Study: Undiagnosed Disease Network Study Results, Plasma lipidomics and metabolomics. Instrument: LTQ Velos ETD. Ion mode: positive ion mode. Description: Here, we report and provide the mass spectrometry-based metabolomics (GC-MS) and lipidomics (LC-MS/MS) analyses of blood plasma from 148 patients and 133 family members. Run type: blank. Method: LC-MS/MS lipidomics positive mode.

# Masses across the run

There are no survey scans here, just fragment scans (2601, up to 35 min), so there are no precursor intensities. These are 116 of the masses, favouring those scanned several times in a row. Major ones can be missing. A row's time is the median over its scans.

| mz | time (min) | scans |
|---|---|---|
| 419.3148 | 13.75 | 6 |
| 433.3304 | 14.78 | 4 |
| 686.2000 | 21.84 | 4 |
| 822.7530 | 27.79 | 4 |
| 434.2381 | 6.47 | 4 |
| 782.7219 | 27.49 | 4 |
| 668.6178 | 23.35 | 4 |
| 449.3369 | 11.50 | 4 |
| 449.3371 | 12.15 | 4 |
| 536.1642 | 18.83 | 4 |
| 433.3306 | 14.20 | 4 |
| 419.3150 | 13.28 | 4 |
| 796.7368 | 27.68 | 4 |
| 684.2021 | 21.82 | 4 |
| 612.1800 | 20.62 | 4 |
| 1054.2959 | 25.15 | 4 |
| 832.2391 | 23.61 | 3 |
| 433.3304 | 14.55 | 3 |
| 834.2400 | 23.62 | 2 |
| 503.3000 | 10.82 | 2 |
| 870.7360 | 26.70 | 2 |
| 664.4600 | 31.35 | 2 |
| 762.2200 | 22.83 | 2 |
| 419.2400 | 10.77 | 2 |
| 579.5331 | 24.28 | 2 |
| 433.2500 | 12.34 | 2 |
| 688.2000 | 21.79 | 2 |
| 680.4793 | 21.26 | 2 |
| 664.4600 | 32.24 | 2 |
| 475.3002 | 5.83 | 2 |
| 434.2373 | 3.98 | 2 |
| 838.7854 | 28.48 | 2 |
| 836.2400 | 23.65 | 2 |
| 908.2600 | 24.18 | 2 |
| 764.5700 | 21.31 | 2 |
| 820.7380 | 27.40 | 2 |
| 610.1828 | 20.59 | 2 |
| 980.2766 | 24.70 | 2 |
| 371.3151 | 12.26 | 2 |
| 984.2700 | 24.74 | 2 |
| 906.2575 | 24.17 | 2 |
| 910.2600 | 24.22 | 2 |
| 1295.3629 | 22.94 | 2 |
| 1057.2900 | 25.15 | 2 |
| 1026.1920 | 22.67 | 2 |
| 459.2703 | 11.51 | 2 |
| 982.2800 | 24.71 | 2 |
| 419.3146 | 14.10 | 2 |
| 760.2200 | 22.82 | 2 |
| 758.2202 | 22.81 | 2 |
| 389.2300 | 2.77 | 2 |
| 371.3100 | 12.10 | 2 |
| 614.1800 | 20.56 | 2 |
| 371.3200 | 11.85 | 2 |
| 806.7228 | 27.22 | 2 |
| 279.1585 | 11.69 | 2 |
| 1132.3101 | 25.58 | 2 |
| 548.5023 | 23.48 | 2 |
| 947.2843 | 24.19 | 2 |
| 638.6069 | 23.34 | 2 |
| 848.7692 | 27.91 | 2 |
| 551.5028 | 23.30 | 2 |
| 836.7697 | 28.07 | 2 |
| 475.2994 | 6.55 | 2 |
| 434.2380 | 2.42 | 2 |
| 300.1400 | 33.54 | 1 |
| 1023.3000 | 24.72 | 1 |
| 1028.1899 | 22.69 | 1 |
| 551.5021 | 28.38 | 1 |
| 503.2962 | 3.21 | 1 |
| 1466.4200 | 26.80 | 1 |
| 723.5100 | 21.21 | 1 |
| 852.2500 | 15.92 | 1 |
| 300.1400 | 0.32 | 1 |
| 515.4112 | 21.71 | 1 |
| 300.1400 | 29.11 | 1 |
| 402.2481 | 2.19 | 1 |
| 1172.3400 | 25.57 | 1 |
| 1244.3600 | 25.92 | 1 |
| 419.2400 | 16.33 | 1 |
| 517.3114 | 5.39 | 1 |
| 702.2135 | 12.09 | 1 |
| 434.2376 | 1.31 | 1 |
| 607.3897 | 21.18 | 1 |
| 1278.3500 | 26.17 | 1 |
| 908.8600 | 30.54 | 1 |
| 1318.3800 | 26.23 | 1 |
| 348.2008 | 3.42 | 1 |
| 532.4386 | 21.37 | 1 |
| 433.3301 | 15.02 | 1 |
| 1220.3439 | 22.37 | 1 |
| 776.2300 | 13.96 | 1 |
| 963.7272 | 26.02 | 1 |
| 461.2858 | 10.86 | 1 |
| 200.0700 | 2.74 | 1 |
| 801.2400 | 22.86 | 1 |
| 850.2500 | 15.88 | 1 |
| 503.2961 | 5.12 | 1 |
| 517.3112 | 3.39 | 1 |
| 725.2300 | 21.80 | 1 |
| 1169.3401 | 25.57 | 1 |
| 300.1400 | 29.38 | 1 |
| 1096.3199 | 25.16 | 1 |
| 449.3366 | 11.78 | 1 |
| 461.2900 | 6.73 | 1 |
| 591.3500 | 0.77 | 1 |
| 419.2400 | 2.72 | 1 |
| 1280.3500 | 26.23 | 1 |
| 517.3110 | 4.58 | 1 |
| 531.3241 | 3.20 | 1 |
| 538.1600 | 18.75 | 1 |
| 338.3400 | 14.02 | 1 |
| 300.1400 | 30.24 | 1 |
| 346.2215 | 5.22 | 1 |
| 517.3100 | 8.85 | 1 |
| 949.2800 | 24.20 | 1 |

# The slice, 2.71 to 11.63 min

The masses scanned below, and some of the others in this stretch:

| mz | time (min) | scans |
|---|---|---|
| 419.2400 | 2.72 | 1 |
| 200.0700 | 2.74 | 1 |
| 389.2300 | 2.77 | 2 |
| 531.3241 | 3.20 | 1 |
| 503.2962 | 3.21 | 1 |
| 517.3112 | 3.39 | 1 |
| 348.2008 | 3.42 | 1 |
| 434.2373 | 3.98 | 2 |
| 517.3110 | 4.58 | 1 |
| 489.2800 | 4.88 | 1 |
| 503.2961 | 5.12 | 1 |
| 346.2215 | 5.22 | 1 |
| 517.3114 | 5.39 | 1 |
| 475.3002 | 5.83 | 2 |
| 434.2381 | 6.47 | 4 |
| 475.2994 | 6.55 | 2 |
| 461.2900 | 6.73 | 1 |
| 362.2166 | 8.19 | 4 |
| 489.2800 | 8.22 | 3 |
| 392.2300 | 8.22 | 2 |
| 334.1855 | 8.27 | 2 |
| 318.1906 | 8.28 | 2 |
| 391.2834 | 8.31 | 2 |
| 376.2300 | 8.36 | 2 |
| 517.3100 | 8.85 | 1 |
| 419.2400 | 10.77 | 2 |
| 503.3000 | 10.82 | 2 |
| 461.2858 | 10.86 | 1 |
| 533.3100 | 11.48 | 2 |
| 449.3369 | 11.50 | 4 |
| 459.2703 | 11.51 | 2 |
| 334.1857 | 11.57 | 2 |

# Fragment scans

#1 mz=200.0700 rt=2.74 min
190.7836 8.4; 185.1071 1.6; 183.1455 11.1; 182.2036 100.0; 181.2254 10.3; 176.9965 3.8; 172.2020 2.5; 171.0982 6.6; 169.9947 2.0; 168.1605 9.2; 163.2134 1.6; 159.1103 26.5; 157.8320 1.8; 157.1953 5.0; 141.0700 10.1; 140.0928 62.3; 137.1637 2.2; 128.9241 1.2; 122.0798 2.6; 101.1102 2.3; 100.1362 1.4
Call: By mass alone: 141.0700 C11H9+, 140.0928 C5H10N5+.

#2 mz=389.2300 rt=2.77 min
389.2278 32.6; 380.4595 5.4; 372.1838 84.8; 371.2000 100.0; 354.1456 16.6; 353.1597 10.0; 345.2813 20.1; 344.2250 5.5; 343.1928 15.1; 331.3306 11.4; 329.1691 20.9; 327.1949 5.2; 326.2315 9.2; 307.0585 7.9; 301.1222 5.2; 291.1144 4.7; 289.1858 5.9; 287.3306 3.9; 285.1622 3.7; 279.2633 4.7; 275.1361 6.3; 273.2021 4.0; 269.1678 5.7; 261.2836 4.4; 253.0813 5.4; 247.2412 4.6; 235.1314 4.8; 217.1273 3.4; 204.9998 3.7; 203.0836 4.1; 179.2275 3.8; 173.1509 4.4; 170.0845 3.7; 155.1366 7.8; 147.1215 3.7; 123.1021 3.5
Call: Best ion formula, uncertain: C21H34NaO5+. This scan alone may not settle the call. Much of the strong signal is not assigned to this ion.

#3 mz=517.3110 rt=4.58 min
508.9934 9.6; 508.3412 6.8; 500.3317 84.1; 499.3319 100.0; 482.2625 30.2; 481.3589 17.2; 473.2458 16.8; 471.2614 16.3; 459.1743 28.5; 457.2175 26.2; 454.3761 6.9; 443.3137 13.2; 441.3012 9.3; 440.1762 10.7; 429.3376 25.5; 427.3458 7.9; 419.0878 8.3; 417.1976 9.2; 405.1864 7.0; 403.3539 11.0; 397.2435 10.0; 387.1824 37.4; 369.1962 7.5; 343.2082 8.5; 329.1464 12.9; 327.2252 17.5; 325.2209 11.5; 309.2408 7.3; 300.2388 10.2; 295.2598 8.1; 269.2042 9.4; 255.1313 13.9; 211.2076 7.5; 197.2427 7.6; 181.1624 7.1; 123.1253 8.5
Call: Best ion formula, uncertain: C25H45N2O9+. This ion alone may not settle the call. Much of the strong signal is not assigned to this ion.

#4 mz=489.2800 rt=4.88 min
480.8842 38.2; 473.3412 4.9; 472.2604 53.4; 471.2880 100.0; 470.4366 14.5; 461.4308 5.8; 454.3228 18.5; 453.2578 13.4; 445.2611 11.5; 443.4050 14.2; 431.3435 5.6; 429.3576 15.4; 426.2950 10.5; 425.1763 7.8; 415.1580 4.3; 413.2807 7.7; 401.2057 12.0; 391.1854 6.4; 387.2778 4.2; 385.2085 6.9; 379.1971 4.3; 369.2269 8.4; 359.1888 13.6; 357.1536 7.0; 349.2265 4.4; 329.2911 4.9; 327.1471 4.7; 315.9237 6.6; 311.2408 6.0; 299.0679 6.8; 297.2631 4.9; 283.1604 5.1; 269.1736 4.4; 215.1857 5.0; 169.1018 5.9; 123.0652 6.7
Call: Mass differences fit 2 H2O to 453.2578. By mass alone: 123.0652 C4H11O4+.

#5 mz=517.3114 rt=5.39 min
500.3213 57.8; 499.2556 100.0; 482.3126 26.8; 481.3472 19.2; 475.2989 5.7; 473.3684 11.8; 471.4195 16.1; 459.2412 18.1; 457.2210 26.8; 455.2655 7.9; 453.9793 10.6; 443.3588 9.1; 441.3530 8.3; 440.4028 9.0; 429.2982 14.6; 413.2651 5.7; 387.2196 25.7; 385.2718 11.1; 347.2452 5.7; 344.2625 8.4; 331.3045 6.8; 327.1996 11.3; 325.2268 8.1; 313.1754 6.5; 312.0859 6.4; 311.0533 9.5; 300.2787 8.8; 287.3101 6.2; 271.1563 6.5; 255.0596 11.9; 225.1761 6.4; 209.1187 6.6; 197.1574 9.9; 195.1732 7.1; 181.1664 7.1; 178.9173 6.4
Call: Best ion formula, uncertain: C25H45N2O9+. This ion alone may not settle the call. Much of the strong signal is not assigned to this ion.

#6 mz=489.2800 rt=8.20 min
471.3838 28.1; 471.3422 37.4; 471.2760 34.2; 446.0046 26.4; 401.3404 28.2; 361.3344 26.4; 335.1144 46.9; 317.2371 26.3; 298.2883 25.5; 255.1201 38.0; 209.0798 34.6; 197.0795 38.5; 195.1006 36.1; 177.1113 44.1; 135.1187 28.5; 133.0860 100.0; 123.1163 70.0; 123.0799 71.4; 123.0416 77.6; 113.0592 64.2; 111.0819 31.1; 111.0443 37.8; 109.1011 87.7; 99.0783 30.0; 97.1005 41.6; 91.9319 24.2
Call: By mass alone: 133.0860 C6H13O3+, 123.1163 C9H15+, 123.0799 C8H11O+, 113.0592 C6H9O2+, 109.1011 C8H13+. Often a marker: 133.0860 (polyethylene glycol unit); isomers are possible.

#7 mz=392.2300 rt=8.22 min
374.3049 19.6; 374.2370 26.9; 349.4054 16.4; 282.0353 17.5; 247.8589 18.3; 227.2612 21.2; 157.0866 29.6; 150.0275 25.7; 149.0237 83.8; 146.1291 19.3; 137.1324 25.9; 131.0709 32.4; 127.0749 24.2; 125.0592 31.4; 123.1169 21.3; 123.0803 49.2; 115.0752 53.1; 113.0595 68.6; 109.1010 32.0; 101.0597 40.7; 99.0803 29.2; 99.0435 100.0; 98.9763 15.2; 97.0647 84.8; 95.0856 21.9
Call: By mass alone: 123.0803 C8H11O+, 115.0752 C6H11O2+, 113.0595 C6H9O2+, 99.0435 C5H7O2+, 97.0647 C6H9O+.

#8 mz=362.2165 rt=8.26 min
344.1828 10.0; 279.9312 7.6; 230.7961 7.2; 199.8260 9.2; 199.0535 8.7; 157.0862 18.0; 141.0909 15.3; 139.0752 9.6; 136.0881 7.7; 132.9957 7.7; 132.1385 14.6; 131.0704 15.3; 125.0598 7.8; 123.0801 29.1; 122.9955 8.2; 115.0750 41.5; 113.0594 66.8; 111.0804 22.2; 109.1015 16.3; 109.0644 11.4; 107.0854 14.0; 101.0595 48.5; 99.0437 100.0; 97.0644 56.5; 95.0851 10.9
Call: Peaks explained: 123.0801 C8H11O+, 115.0750 C6H11O2+, 113.0594 C6H9O2+, 101.0595 C5H9O2+, 99.0437 C5H7O2+, 97.0644 C6H9O+. Likely formula C17H28O7 ([M+NH4]+, ion C17H32NO7+). Confidence 0.79.

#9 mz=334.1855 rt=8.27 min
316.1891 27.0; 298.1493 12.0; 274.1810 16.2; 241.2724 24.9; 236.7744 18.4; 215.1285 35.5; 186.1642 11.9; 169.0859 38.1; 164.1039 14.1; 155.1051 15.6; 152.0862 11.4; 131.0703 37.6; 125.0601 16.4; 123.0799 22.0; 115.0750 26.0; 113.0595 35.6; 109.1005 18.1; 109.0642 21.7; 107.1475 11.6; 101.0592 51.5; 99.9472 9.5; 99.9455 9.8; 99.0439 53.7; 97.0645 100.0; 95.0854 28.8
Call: Best ion formula, uncertain: C15H28NO7+. The call may need more than this one scan. Confidence 0.82.

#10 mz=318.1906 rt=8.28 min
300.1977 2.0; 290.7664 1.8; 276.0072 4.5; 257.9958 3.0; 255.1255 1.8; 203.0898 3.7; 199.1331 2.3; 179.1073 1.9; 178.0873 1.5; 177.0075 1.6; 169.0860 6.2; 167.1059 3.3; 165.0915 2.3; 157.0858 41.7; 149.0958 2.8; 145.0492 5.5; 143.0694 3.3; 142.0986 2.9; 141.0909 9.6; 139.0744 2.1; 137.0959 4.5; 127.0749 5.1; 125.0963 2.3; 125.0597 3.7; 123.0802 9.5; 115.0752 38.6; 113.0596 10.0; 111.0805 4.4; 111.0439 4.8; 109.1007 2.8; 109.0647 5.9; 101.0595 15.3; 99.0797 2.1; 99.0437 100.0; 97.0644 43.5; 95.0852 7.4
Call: Fragments: 157.0858 C8H13O3+, 99.0437 C5H7O2+, 97.0644 C6H9O+. Likely formula C15H24O6 ([M+NH4]+, ion C15H28NO6+). Confidence 0.87.
Structure candidates for C15H24O6 [M+NH4]+, most likely first:
- CC=COC1C(C2COC(C)(C)O2)OC2OC(C)(C)OC21 (0.11)
- none of these (0.89)

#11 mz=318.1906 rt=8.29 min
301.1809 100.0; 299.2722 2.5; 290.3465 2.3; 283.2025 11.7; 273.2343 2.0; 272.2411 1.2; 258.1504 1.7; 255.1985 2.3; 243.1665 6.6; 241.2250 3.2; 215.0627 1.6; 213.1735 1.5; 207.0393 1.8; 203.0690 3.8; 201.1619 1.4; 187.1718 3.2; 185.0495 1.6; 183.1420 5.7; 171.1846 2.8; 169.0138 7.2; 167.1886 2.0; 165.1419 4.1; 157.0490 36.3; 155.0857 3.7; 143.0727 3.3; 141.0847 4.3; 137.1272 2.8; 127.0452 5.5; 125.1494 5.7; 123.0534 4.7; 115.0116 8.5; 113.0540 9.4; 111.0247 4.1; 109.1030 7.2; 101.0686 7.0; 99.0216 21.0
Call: Composition C15H28NO6+; not identified further. This scan alone may not settle the call. Much of the strong signal is not assigned to this ion.

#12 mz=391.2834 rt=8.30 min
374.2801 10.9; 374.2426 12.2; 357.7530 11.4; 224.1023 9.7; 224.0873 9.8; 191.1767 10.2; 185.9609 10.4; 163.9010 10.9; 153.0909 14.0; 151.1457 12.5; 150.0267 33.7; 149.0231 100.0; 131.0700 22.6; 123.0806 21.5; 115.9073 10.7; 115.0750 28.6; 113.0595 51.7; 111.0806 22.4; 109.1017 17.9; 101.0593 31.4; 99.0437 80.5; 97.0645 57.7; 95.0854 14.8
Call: Peaks explained: 149.0231 C8H5O3+, 113.0595 C6H9O2+, 99.0437 C5H7O2+, 97.0645 C6H9O+. Likely formula C24H38O4 ([M+H]+, ion C24H39O4+). Confidence 0.78.

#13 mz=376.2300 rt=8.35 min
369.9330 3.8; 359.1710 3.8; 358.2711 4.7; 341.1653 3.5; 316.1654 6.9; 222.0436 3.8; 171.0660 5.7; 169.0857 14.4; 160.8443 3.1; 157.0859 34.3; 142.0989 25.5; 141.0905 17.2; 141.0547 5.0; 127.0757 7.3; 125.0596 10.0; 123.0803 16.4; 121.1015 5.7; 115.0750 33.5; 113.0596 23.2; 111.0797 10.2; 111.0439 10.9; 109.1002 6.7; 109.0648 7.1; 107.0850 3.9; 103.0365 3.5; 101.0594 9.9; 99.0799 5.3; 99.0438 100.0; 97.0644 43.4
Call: Ranked ion formulas (unconfirmed): C16H35NNaO7+, score 0.70. If right, neutral C16H35NO7, [M+Na]+. Under C16H35NNaO7+: peaks explained: 157.0859 C8H13O3+, 141.0905 C8H13O2+, 115.0750 C6H11O2+, 113.0596 C6H9O2+, 99.0438 C5H7O2+, 97.0644 C6H9O+.

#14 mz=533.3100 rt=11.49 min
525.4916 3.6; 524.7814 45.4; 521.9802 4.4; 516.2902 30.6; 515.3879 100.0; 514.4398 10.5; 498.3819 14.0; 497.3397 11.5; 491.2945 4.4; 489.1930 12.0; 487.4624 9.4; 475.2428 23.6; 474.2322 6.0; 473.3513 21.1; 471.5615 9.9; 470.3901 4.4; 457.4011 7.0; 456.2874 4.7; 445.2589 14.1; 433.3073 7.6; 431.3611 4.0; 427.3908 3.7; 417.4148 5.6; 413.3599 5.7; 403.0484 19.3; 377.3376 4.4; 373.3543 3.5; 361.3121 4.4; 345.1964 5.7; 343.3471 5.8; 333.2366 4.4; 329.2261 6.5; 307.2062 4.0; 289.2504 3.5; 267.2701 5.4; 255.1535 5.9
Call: Best ion formula, uncertain: C30H45O8+. This scan alone may not settle the call. Much of the strong signal is not assigned to this ion.

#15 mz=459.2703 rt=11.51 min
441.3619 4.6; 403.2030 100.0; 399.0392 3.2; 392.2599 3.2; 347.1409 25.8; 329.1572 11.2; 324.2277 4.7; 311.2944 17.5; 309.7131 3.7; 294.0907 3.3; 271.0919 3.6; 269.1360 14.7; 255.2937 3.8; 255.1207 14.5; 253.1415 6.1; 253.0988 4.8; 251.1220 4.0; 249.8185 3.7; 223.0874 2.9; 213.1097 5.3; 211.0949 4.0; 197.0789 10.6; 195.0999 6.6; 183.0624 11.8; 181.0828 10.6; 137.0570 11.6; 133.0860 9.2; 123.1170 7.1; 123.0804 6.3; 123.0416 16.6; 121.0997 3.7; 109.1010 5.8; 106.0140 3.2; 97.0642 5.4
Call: By mass alone: 133.0860 C6H13O3+, 123.1170 C9H15+, 123.0804 C8H11O+, 109.1010 C8H13+, 97.0642 C6H9O+.

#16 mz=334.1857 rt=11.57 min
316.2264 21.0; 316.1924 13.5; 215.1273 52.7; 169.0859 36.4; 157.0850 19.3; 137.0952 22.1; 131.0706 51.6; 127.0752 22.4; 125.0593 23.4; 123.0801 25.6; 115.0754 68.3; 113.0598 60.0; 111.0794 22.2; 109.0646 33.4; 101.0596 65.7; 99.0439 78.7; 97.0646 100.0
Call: Best ion formula, uncertain: C15H28NO7+. The call may need more than this one scan. Confidence 0.82.

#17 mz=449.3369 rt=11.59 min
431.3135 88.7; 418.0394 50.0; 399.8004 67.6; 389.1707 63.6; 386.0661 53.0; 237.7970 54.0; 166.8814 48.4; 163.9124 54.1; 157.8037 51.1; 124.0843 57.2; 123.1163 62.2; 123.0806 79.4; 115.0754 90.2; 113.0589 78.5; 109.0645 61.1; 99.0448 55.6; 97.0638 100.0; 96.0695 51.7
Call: Best ion formula, uncertain: C26H45N2O4+. This scan alone may not settle the call.

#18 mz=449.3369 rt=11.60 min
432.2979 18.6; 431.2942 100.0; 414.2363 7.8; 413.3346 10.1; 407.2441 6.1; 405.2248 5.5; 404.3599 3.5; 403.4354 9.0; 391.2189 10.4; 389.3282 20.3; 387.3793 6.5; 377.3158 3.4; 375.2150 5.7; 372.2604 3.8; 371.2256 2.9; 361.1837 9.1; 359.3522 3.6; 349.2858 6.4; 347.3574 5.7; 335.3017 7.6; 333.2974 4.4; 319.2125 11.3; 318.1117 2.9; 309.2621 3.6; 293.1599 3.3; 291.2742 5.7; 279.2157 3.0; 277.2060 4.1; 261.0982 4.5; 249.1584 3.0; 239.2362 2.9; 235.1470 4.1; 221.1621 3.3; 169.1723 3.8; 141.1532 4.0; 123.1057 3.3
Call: Best ion formula, uncertain: C26H45N2O4+. This scan alone may not settle the call.

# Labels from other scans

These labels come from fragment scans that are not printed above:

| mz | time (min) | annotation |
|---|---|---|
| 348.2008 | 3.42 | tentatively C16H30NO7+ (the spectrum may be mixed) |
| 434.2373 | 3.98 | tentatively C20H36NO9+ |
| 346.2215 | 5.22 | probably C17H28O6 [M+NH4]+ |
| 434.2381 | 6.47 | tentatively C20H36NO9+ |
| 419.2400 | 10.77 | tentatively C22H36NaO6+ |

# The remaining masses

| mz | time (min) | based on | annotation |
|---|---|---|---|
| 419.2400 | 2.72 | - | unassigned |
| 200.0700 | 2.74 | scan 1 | unassigned |
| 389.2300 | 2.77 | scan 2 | tentatively C21H34NaO5+ (the spectrum may be mixed) |
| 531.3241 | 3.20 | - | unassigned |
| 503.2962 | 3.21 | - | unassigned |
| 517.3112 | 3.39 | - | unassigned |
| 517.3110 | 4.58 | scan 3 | tentatively C25H45N2O9+ (the spectrum may be mixed) |
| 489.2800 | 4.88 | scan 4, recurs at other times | unassigned (perhaps background, or a peak's tail) |
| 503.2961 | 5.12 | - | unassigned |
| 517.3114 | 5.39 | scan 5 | tentatively C25H45N2O9+ (the spectrum may be mixed) |
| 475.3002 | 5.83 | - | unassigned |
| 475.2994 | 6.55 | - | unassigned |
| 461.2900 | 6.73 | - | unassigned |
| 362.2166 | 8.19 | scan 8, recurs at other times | probably C17H28O7 [M+NH4]+ (perhaps background, or a peak's tail) |
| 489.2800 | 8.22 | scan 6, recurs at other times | unassigned (perhaps background, or a peak's tail) |
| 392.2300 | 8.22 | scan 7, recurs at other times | unassigned (perhaps background, or a peak's tail) |
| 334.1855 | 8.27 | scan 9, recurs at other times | tentatively C15H28NO7+ (perhaps background, or a peak's tail) |
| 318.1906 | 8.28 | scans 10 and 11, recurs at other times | probably C15H24O6 [M+NH4]+ (perhaps background, or a peak's tail) |
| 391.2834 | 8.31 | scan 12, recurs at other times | probably C24H38O4 [M+H]+ (perhaps background, or a peak's tail) |
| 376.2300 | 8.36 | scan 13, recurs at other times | unassigned (perhaps background, or a peak's tail) |
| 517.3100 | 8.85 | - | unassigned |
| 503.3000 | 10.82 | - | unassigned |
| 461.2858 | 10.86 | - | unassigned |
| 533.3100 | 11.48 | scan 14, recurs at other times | tentatively C30H45O8+ (the spectrum may be mixed) (perhaps background, or a peak's tail) |
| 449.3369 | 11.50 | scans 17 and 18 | tentatively C26H45N2O4+ |
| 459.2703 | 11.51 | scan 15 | unassigned |
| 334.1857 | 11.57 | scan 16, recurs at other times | tentatively C15H28NO7+ (perhaps background, or a peak's tail) |